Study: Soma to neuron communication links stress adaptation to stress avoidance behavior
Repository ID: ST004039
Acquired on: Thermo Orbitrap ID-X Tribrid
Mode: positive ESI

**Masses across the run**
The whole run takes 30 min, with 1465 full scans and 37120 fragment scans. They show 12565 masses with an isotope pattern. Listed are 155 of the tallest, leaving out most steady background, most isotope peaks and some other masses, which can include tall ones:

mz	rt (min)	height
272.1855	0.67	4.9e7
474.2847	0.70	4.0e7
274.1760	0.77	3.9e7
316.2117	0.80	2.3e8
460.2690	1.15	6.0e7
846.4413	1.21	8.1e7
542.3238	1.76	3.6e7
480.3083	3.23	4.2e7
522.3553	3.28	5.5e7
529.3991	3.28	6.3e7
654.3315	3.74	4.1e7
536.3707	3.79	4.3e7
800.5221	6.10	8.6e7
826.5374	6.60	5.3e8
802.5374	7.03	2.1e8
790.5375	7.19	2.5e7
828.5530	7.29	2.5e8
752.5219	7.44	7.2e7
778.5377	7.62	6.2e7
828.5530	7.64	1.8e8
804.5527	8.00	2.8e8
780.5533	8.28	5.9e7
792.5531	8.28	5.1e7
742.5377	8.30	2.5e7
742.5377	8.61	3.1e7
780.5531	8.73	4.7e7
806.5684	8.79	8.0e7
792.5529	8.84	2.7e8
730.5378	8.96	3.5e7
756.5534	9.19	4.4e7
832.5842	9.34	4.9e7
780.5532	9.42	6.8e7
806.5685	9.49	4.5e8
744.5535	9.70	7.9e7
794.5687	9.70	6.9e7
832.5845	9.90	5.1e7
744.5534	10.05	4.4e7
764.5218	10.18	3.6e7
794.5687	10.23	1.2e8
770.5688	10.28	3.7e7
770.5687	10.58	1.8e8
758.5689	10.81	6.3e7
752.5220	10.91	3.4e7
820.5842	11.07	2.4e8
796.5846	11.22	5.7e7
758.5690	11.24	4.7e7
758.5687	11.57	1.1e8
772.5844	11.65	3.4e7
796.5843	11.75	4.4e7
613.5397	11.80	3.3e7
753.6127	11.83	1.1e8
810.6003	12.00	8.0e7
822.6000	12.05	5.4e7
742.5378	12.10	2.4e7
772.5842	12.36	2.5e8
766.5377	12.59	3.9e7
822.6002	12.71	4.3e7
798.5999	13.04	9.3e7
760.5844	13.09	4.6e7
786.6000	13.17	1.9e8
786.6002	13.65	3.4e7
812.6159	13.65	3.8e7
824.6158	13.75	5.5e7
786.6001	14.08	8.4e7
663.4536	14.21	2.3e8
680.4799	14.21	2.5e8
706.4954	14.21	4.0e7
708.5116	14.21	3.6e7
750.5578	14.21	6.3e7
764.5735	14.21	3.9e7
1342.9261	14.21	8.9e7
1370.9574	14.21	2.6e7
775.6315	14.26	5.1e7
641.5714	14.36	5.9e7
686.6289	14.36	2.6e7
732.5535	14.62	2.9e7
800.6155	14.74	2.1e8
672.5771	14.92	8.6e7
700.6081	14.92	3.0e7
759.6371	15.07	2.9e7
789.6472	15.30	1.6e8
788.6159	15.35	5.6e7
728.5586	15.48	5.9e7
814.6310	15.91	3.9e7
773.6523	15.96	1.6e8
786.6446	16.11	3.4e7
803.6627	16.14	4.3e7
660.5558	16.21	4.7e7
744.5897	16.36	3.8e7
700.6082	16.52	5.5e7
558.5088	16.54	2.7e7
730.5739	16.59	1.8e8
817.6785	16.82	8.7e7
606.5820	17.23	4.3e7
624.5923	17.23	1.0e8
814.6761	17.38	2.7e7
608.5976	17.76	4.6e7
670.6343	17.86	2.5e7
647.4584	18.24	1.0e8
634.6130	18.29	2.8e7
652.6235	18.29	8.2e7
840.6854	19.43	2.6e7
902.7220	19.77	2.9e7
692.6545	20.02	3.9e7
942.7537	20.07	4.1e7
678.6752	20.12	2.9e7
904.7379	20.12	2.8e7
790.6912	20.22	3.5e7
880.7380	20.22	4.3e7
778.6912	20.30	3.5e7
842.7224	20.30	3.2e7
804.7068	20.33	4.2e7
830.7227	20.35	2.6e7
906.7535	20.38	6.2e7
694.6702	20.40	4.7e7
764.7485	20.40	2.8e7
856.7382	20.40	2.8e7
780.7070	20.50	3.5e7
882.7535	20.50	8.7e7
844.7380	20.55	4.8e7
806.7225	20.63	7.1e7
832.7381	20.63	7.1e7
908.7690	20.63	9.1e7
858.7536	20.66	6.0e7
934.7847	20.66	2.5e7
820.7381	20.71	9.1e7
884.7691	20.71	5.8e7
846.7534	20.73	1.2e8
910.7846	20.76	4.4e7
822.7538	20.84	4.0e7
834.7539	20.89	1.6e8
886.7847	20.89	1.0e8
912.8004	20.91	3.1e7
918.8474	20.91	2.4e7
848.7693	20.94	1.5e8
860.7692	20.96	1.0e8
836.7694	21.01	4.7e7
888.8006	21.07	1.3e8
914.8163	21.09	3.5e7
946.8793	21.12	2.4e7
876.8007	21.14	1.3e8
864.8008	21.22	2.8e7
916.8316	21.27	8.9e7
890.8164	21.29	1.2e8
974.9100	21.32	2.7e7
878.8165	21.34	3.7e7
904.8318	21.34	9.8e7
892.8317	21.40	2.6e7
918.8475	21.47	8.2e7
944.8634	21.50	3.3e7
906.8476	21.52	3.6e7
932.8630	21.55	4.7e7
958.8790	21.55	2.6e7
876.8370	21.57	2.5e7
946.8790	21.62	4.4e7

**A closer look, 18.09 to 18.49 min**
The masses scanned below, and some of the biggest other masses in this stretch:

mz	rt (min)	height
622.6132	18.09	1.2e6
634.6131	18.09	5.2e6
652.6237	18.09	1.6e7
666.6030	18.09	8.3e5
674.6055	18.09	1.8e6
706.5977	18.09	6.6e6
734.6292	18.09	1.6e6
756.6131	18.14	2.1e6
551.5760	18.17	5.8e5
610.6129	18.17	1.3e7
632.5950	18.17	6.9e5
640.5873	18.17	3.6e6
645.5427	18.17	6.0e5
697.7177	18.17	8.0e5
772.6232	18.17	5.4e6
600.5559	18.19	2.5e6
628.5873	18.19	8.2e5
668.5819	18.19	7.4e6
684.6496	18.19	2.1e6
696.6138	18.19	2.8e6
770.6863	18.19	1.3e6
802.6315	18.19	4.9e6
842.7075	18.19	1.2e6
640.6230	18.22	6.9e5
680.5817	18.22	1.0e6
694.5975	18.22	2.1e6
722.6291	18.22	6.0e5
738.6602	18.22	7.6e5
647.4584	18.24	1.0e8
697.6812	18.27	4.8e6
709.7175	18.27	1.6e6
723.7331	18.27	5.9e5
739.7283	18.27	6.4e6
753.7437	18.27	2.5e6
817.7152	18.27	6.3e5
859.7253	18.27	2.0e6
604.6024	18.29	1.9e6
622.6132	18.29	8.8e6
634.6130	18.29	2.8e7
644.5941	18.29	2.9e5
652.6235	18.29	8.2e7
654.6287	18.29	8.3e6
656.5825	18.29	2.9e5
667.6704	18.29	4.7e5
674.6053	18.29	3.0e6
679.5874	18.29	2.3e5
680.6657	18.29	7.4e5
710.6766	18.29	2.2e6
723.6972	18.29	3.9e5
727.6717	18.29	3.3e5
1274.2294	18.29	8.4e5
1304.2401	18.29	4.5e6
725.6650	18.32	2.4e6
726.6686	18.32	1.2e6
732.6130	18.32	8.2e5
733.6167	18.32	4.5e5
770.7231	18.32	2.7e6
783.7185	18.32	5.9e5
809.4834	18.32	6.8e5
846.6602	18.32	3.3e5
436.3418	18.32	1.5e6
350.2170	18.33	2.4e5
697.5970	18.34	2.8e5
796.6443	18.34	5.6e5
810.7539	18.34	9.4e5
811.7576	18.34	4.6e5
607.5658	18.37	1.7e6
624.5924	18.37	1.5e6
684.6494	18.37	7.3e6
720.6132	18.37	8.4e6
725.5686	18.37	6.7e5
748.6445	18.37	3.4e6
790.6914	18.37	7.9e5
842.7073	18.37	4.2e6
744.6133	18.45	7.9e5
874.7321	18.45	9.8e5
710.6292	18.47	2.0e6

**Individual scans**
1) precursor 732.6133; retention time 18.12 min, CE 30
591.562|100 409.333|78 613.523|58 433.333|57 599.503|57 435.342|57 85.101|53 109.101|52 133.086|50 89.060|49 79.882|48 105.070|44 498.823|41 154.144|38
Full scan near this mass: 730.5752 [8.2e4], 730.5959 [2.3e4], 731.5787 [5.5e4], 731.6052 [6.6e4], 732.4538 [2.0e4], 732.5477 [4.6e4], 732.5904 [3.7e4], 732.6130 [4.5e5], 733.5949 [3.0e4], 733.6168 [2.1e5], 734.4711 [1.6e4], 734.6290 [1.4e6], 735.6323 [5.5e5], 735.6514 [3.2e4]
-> Best ion formula, uncertain: C45H82NO6+. This scan alone may not settle the call.

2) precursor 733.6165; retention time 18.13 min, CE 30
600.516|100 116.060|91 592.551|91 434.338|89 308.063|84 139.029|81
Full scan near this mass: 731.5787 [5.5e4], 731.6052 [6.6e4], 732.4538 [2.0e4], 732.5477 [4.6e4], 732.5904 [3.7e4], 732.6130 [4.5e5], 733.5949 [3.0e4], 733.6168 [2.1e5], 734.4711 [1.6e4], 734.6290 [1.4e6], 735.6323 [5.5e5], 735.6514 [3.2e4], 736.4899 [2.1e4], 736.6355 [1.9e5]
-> Best ion formula, uncertain: C45H82NO6+. The selected precursor is its M+1 isotope peak.

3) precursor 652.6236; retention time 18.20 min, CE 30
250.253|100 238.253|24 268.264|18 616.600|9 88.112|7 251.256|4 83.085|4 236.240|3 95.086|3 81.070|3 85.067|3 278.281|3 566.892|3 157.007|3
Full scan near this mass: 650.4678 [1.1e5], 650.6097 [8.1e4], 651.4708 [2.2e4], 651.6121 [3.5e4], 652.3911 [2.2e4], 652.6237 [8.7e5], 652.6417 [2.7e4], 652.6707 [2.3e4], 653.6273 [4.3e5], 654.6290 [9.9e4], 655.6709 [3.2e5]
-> C41H82NO4+; most likely C41H81NO4 as [M+H]+. No structure assigned. Likely class: Sphingolipids.
Peak assignments: m/z 616.600 C41H78NO2+ (2 H2O lost); m/z 268.264 C17H34NO+; m/z 250.253 C17H32N+; m/z 238.253 C16H32N+; m/z 88.112 C5H14N+

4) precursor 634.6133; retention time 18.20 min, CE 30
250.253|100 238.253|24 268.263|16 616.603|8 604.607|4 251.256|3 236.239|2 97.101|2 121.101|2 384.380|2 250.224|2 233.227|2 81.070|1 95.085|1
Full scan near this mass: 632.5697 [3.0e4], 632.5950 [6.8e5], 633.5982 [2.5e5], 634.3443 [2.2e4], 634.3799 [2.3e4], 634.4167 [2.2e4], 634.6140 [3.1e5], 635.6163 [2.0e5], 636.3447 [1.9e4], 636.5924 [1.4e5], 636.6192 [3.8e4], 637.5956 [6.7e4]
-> Appears at about the same time as scan 3, and the two masses fit one molecule, C41H81NO4, as [M+H]+ there and [M+H-H2O]+ here. So this ion is probably C41H80NO3+.
Peak assignments: m/z 616.603 C41H78NO2+ (H2O lost); m/z 268.263 C17H34NO+; m/z 250.253 C17H32N+; m/z 238.253 C16H32N+

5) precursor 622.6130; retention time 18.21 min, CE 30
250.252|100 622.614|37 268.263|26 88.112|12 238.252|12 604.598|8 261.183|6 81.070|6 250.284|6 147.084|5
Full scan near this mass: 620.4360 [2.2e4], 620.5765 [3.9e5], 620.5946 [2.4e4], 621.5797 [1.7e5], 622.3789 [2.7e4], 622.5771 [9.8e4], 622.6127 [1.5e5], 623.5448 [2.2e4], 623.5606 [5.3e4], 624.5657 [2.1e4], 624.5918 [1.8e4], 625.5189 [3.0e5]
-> C40H80NO3+; most likely C40H79NO3 as [M+H]+. No structure assigned. Likely class: Sphingolipids.
Peak assignments: m/z 622.614 precursor; m/z 268.263 C17H34NO+; m/z 250.252 C17H32N+; m/z 238.252 C16H32N+; m/z 88.112 C5H14N+; m/z 81.070 C6H9+

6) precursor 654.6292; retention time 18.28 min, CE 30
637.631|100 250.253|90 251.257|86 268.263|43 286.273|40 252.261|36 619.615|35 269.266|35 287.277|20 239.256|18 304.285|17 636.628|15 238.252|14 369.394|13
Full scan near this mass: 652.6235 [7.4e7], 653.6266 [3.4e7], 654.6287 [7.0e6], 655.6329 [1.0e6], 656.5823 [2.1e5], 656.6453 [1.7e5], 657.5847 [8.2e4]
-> No formula scored well. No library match.

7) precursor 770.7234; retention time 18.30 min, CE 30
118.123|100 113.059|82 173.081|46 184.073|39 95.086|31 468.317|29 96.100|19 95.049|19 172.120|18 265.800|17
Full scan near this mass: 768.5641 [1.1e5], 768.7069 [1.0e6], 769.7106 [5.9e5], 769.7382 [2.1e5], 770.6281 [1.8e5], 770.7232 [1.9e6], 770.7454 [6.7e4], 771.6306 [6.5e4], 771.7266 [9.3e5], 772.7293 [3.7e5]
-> Fragments with one fitting formula: 173.081 C8H13O4+, 118.123 C6H16NO+, 95.086 C7H11+, 95.049 C6H7O+. No formula scored well. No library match.

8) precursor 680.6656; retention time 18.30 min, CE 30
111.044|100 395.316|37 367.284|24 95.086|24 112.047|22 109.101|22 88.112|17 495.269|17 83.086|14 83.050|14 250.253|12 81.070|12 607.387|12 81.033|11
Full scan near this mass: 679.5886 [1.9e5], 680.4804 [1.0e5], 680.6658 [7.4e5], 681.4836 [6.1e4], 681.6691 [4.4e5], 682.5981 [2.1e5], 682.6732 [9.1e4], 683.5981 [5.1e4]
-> Fragments with one fitting formula: 111.044 C6H7O2+, 109.101 C8H13+, 95.086 C7H11+, 88.112 C5H14N+, 83.086 C6H11+, 81.070 C6H9+, 81.033 C5H5O+. No formula scored well. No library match.

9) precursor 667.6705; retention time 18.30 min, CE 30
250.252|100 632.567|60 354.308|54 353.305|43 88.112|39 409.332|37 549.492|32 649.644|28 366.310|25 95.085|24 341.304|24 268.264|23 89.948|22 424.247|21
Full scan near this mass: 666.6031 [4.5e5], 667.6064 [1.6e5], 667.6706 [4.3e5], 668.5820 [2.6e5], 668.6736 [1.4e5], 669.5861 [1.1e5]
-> Fragments with one fitting formula: 95.085 C7H11+, 88.112 C5H14N+. No formula scored well. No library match.

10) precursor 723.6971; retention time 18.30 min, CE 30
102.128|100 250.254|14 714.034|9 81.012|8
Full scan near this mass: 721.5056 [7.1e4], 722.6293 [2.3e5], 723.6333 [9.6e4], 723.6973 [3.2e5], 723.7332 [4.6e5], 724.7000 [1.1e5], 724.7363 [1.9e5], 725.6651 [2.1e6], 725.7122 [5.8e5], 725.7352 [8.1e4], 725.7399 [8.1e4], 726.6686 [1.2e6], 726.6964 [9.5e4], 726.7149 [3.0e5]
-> A weak lead: Cer 45:2;O3, C45H87NO4, [M+NH4]+. The spectrum may be mixed.
Peak assignments: m/z 102.128 C6H16N+

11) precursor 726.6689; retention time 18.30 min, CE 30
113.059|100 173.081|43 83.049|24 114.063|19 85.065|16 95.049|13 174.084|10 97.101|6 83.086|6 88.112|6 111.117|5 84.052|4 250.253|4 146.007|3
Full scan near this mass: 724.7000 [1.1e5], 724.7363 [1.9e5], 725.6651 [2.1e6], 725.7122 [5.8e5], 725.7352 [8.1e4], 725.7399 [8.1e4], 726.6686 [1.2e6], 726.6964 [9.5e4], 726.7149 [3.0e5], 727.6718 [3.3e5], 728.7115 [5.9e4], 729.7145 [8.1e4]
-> Fragments with one fitting formula: 173.081 C8H13O4+, 113.059 C6H9O2+, 97.101 C7H13+, 95.049 C6H7O+, 88.112 C5H14N+, 85.065 C5H9O+, 83.086 C6H11+, 83.049 C5H7O+. No formula scored well. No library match.

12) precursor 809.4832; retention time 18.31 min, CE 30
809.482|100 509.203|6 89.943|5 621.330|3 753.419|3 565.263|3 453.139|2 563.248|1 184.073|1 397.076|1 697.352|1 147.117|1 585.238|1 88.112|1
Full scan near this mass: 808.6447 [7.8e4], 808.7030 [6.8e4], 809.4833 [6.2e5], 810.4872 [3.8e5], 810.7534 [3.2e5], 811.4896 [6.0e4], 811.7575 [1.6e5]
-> Losses from the precursor: C4H8 to 753.419. Fragments with one fitting formula: 147.117 C11H15+, 88.112 C5H14N+. No formula scored well. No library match.

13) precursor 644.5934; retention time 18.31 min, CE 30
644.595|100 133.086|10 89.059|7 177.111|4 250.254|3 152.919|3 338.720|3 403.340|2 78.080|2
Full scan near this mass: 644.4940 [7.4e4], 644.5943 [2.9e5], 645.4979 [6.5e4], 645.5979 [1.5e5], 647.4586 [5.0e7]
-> Appears at about the same time as scan 5, and together they fit one molecule, C40H79NO3, as [M+H]+ there and [M+Na]+ here. A weak lead: Cer 40:1;O2, C40H79NO3, [M+Na]+.

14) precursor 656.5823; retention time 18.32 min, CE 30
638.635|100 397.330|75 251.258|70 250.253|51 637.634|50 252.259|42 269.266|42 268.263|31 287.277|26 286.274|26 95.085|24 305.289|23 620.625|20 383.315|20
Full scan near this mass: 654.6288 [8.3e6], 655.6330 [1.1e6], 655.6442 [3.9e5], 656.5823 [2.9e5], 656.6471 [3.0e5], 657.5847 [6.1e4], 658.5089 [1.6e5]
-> Best ion formula, uncertain: C39H78NO6+. The spectrum may be mixed.

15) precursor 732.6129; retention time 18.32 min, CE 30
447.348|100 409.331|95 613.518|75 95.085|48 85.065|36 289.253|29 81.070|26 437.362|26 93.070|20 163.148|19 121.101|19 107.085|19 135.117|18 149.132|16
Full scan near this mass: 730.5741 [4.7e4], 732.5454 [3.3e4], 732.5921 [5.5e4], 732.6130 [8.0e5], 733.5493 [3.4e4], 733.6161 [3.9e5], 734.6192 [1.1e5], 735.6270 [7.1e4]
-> Best ion formula, uncertain: C45H82NO6+.
Peak assignments: m/z 613.518 C40H69O4+; m/z 437.362 C27H49O4+; m/z 409.331 C25H45O4+; m/z 163.148 C12H19+; m/z 149.132 C11H17+; m/z 135.117 C10H15+; m/z 121.101 C9H13+; m/z 107.085 C8H11+; m/z 95.085 C7H11+; m/z 93.070 C7H9+; m/z 85.065 C5H9O+; m/z 81.070 C6H9+

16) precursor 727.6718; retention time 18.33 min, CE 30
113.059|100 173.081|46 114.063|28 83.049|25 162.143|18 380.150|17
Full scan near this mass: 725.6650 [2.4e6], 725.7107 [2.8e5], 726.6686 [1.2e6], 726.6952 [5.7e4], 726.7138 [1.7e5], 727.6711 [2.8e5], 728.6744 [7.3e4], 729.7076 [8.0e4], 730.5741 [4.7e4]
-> Fragments with one fitting formula: 113.059 C6H9O2+, 83.049 C5H7O+. No formula scored well. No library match.

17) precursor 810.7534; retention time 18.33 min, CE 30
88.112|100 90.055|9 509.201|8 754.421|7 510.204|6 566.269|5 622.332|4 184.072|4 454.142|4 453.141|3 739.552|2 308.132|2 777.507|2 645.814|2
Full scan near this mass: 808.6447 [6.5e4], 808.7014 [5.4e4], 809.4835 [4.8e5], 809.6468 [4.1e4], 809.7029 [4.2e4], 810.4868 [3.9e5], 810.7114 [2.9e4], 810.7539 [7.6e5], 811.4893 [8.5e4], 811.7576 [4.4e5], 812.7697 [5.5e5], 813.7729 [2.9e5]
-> Best ion formula, uncertain: C50H100NO6+.

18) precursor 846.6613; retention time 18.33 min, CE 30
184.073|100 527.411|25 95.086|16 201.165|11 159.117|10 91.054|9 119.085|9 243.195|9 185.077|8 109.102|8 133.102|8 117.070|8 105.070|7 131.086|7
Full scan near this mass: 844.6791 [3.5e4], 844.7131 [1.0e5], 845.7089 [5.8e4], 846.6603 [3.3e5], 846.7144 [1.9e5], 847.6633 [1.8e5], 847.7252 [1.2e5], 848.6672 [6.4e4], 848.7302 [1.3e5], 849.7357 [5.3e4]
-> Fragments with one fitting formula: 159.117 C12H15+, 131.086 C10H11+, 119.085 C9H11+, 117.070 C9H9+, 95.086 C7H11+, 91.054 C7H7+. No formula scored well. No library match.

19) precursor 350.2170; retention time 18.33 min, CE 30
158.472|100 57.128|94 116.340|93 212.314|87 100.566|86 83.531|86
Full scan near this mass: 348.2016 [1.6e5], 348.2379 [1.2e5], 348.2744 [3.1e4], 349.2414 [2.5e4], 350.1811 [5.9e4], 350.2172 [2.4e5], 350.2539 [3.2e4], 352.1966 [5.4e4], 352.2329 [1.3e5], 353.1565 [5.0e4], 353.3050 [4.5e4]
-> Ion formula C16H32NO7+; adduct and structure open. This scan alone may not settle the call. Much of the strong signal is not assigned to this ion.

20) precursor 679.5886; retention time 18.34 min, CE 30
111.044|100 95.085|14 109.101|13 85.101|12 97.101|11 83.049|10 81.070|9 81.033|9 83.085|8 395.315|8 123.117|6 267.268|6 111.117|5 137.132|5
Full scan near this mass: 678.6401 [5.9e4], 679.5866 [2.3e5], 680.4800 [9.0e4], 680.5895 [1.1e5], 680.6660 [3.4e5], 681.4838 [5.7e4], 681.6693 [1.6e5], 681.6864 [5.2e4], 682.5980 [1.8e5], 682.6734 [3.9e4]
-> Best ion formula, uncertain: C42H79O6+.
Ranked candidates: CCCCCCCCCCCCCCCCCC(=O)OC1COC2C(OC(=O)CCCCCCCCCCCCCCCCC)COC12 as [M+H]+ (18%); CCCCCCCCCCCCCCCCCC(=O)OCC1OCC(O)C(OC(=O)CCCCCCCCCCCCCCCCC)C1O as [M+H-H2O]+ (7%); CCCCCCCCCCCCCCCCCC(=O)OC(CO)C1OCC(O)C1OC(=O)CCCCCCCCCCCCCCCCC as [M+H-H2O]+ (5%); CC(C)CCCCCCCCCCCCCCC(=O)OC(CO)C1OCC(O)C1OC(=O)CCCCCCCCCCCCCCC(C)C as [M+H-H2O]+ (4%); other (66%)
Peak assignments: m/z 395.315 C24H43O4+; m/z 267.268 C18H35O+; m/z 137.132 C10H17+; m/z 123.117 C9H15+; m/z 111.117 C8H15+; m/z 111.044 C6H7O2+; m/z 109.101 C8H13+; m/z 97.101 C7H13+; m/z 95.085 C7H11+; m/z 85.101 C6H13+; m/z 83.085 C6H11+; m/z 83.049 C5H7O+; m/z 81.070 C6H9+; m/z 81.033 C5H5O+

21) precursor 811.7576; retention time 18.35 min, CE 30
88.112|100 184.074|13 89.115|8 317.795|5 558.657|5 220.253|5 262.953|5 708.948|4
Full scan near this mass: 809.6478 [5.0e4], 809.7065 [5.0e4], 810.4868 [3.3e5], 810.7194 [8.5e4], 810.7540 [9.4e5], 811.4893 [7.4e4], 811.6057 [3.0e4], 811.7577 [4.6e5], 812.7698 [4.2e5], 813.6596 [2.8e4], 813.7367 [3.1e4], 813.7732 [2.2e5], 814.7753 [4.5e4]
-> Best ion formula, uncertain: C50H100NO6+. The selected precursor is its M+1 isotope peak.

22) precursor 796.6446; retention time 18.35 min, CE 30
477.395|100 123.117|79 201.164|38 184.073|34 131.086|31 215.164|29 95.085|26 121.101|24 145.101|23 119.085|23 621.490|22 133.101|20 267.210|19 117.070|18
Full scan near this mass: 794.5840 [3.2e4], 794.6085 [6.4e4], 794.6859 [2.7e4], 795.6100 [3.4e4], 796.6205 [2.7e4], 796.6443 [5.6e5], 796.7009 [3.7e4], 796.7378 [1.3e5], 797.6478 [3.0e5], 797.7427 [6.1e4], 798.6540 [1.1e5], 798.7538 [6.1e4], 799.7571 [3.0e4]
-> Fragments with one fitting formula: 133.101 C10H13+, 123.117 C9H15+, 121.101 C9H13+, 119.085 C9H11+, 117.070 C9H9+, 95.085 C7H11+. No formula scored well. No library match. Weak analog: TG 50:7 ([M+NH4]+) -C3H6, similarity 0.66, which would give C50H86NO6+.

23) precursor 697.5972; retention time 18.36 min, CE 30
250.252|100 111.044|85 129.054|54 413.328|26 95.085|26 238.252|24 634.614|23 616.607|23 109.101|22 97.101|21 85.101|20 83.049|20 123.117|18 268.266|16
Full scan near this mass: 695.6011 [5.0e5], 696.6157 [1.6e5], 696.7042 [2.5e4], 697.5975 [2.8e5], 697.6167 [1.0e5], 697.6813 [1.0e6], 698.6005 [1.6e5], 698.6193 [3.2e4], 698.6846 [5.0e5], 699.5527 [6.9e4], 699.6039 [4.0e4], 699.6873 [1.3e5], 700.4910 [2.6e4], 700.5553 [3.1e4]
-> C42H81O7+; most likely C42H80O7 as [M+H]+. No structure assigned. The spectrum may be mixed.
Ranked candidates for C42H80O7 [M+H]+: CCCCCCCCCCCCCCCCCC(=O)OC(CO)C1OCC(O)C1OC(=O)CCCCCCCCCCCCCCCCC (11%); CC(C)CCCCCCCCCCCCCCC(=O)OCC(OC(=O)CCCCCCCCCCCCCCC(C)C)C1OCC(O)C1O (10%); CCCCCCCCCCCCCCCCCC(=O)OCC(OC(=O)CCCCCCCCCCCCCCCCC)C1OCC(O)C1O (9%); CCCCCCCCCCCCCCCCCC(=O)OCC1OCC(O)C(OC(=O)CCCCCCCCCCCCCCCCC)C1O (5%); other (65%)
Peak assignments: m/z 129.054 C6H9O3+; m/z 123.117 C9H15+; m/z 111.044 C6H7O2+; m/z 109.101 C8H13+; m/z 97.101 C7H13+; m/z 95.085 C7H11+; m/z 85.101 C6H13+; m/z 83.049 C5H7O+

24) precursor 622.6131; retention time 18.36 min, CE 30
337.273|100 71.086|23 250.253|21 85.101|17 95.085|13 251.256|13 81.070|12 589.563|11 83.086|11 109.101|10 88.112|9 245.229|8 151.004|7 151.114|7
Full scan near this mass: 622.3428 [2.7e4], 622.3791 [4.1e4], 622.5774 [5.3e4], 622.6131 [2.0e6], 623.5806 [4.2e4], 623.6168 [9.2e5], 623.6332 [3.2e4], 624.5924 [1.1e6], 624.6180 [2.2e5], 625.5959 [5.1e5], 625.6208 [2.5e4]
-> Comes out with scan 13, and the two masses fit one molecule, C40H79NO3, as [M+Na]+ there and [M+H]+ here. Likely the lipid Cer 40:1;O2 (C40H79NO3, [M+H]+).
Peak assignments: m/z 337.273 C21H37O3+; m/z 250.253 C17H32N+; m/z 109.101 C8H13+; m/z 95.085 C7H11+; m/z 88.112 C5H14N+; m/z 85.101 C6H13+; m/z 83.086 C6H11+; m/z 81.070 C6H9+; m/z 71.086 C5H11+

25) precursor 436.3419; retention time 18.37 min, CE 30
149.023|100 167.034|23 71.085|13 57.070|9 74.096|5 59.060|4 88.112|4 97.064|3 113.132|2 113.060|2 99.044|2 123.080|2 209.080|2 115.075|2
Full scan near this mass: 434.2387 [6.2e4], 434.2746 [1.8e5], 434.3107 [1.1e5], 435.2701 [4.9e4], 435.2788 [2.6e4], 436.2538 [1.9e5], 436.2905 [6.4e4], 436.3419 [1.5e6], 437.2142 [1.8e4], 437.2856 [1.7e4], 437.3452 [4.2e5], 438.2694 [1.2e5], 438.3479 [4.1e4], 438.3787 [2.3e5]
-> C26H46NO4+; most likely C26H42O4 as [M+NH4]+. No structure assigned. Likely class: Benzene and substituted derivatives.
Peak assignments: m/z 167.034 C8H7O4+; m/z 149.023 C8H5O3+; m/z 71.085 C5H11+; m/z 57.070 C4H9+

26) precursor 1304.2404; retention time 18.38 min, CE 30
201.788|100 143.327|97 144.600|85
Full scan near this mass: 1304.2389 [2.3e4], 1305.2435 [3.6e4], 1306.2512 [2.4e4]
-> Appears at about the same time as scan 3, and the two masses fit one molecule, C41H81NO4, as [M+H]+ there and [2M+H]+ here. The ion is then C82H163N2O8+.

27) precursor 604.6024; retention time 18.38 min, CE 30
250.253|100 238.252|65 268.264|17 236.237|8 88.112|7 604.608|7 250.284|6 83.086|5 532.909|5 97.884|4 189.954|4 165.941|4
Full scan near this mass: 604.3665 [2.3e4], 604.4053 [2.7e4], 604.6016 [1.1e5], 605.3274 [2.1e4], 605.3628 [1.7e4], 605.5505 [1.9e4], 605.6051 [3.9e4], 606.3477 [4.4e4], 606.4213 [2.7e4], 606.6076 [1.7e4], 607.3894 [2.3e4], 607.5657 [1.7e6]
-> Elutes with scan 24, and together they fit one molecule, C40H79NO3, as [M+H]+ there and [M+H-H2O]+ here. The ion is then C40H78NO2+.
Peak assignments: m/z 604.608 precursor; m/z 250.253 C17H32N+; m/z 238.252 C16H32N+; m/z 236.237 C16H30N+; m/z 88.112 C5H14N+; m/z 83.086 C6H11+

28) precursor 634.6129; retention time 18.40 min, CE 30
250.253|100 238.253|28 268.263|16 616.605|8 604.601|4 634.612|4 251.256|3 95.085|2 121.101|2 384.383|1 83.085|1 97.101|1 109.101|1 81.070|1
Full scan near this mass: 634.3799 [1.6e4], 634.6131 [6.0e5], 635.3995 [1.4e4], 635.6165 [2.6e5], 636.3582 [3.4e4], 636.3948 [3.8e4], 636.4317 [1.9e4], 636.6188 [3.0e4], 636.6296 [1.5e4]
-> This mass peaks at the same time as that of scan 3, and together they fit one molecule, C41H81NO4, as [M+H]+ there and [M+H-H2O]+ here. So this ion is probably C41H80NO3+.
Peak assignments: m/z 634.612 precursor; m/z 268.263 C17H34NO+; m/z 250.253 C17H32N+; m/z 238.253 C16H32N+

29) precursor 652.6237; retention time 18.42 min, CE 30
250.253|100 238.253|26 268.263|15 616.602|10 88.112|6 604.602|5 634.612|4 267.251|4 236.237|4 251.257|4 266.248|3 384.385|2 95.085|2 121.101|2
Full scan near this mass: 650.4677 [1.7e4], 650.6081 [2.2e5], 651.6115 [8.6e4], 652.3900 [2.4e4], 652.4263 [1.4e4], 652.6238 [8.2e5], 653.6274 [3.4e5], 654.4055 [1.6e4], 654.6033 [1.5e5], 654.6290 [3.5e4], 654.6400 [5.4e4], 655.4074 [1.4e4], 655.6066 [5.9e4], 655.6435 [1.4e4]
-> C41H82NO4+; most likely C41H81NO4 as [M+H]+. No structure assigned. Likely class: Sphingolipids.
Peak assignments: m/z 616.602 C41H78NO2+ (2 H2O lost); m/z 604.602 C40H78NO2+ (CH4O2 lost); m/z 268.263 C17H34NO+; m/z 250.253 C17H32N+; m/z 238.253 C16H32N+; m/z 88.112 C5H14N+

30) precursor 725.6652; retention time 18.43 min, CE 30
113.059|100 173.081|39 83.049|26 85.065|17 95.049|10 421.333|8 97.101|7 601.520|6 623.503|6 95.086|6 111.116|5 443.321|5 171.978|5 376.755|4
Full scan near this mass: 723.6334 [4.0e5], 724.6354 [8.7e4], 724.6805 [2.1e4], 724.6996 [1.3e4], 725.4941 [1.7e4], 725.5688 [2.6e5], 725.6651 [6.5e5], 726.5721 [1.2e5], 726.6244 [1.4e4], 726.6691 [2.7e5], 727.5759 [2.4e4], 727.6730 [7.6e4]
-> Formula C45H88O6 ([M+H]+), rings plus double bonds: 2. No structure assigned.
Peak assignments: m/z 173.081 C8H13O4+; m/z 113.059 C6H9O2+; m/z 111.116 C8H15+; m/z 97.101 C7H13+; m/z 95.086 C7H11+; m/z 95.049 C6H7O+; m/z 85.065 C5H9O+; m/z 83.049 C5H7O+

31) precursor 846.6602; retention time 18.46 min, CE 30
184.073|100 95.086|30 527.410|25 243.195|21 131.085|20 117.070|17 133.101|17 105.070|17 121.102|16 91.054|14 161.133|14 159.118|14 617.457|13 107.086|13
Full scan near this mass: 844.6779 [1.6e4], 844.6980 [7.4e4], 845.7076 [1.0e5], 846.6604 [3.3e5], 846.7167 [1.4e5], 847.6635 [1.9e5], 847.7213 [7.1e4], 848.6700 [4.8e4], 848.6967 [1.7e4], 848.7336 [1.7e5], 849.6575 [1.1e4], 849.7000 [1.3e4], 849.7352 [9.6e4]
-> Fragments with one fitting formula: 133.101 C10H13+, 131.085 C10H11+, 117.070 C9H9+, 107.086 C8H11+, 105.070 C8H9+, 95.086 C7H11+, 91.054 C7H7+. No formula scored well. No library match.

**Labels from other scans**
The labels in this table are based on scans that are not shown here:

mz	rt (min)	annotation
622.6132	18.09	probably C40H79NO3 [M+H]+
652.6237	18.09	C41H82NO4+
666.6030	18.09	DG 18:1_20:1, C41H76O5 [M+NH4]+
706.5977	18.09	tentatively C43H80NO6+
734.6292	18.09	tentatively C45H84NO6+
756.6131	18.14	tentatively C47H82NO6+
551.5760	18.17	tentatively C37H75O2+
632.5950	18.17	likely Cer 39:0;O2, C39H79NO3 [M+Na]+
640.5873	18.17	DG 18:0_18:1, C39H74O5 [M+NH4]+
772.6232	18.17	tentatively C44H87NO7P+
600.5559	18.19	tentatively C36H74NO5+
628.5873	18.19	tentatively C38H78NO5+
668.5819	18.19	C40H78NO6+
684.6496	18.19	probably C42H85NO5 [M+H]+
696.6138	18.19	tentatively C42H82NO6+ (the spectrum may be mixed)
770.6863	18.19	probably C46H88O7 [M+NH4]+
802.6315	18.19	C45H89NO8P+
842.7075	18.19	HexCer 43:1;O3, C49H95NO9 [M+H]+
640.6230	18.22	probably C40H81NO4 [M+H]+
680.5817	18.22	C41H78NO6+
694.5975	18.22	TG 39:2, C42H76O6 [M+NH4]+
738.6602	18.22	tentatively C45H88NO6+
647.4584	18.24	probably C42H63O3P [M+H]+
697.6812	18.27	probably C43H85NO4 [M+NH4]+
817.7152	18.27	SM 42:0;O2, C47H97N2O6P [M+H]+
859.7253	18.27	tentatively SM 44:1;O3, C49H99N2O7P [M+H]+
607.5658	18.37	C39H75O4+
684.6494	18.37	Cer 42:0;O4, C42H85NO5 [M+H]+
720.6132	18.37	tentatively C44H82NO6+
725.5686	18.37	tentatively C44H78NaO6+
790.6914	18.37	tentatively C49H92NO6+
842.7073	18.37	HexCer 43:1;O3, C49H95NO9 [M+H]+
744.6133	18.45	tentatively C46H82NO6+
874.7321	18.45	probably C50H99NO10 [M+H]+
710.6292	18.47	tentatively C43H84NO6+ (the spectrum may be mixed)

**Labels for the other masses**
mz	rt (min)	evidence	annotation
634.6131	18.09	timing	probably [M+H-H2O]+ of the molecule that gives 652.6237 (C41H81NO4)
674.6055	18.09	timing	probably [M+Na]+ of the molecule that gives 652.6237 (C41H81NO4)
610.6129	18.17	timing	probably [M+H]+ of the molecule that gives 632.5950 (likely Cer 39:0;O2)
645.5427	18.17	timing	probably [M+Na]+ of the molecule that gives 640.5873 (DG 18:0_18:1)
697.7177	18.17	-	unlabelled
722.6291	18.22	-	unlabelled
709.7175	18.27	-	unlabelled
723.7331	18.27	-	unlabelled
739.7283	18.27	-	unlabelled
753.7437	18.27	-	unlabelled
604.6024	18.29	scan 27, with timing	probably [M+H-H2O]+ of the molecule that gives 622.6132 (likely Cer 40:1;O2)
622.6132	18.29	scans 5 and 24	likely Cer 40:1;O2, C40H79NO3 [M+H]+
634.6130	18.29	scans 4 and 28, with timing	probably [M+H-H2O]+ of the molecule that gives 652.6235 (C41H81NO4)
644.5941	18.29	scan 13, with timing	probably [M+Na]+ of the molecule that gives 622.6132 (likely Cer 40:1;O2)
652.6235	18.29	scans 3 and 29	probably C41H81NO4 [M+H]+
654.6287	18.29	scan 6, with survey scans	probably an isotope peak of 652.6235
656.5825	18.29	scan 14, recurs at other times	tentatively C39H78NO6+ (the spectrum may be mixed) (perhaps background, or a peak's tail)
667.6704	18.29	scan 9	unlabelled
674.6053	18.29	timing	probably [M+Na]+ of the molecule that gives 652.6235 (C41H81NO4)
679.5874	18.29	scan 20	tentatively C42H79O6+
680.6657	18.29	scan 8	unlabelled
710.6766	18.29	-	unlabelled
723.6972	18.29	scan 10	tentatively Cer 45:2;O3, C45H87NO4 [M+NH4]+ (the spectrum may be mixed)
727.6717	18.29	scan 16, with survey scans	probably an isotope peak of 725.6650
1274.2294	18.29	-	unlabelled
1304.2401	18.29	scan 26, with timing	probably [2M+H]+ of the molecule that gives 652.6235 (C41H81NO4)
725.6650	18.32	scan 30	probably C45H88O6 [M+H]+
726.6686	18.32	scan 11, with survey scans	probably an isotope peak of 725.6650
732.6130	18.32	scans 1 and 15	tentatively C45H82NO6+
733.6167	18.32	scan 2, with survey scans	probably an isotope peak of 732.6130
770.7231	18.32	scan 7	unlabelled
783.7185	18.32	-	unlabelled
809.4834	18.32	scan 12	unlabelled
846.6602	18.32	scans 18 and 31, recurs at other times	unlabelled (perhaps background, or a peak's tail)
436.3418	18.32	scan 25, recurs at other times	probably C26H42O4 [M+NH4]+ (perhaps background, or a peak's tail)
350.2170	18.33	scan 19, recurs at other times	probably C16H32NO7+ (the spectrum may be mixed) (perhaps background, or a peak's tail)
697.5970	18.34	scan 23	probably C42H80O7 [M+H]+ (the spectrum may be mixed)
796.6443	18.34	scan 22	unlabelled
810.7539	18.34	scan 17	tentatively C50H100NO6+
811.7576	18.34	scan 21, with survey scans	probably an isotope peak of 810.7539
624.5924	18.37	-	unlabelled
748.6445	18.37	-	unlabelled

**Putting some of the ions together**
- At 18.09 min, 3 masses probably come from one molecule, C41H81NO4: 652.6237 [M+H]+, 674.6055 [M+Na]+ and 634.6131 [M+H-H2O]+.
- At 18.17 min, 2 masses probably come from one molecule, DG 18:0_18:1 (C39H74O5): 640.5873 [M+NH4]+ and 645.5427 [M+Na]+.
- At 18.17 min, 2 masses probably come from one molecule, likely Cer 39:0;O2 (C39H79NO3): 632.5950 [M+Na]+ and 610.6129 [M+H]+.
- At 18.29 min, 3 masses probably come from one molecule, likely Cer 40:1;O2 (C40H79NO3): 622.6132 [M+H]+, 644.5941 [M+Na]+ and 604.6024 [M+H-H2O]+.
- At 18.29 min, 4 masses probably come from one molecule, C41H81NO4: 652.6235 [M+H]+, 674.6053 [M+Na]+, 634.6130 [M+H-H2O]+ and 1304.2401 [2M+H]+.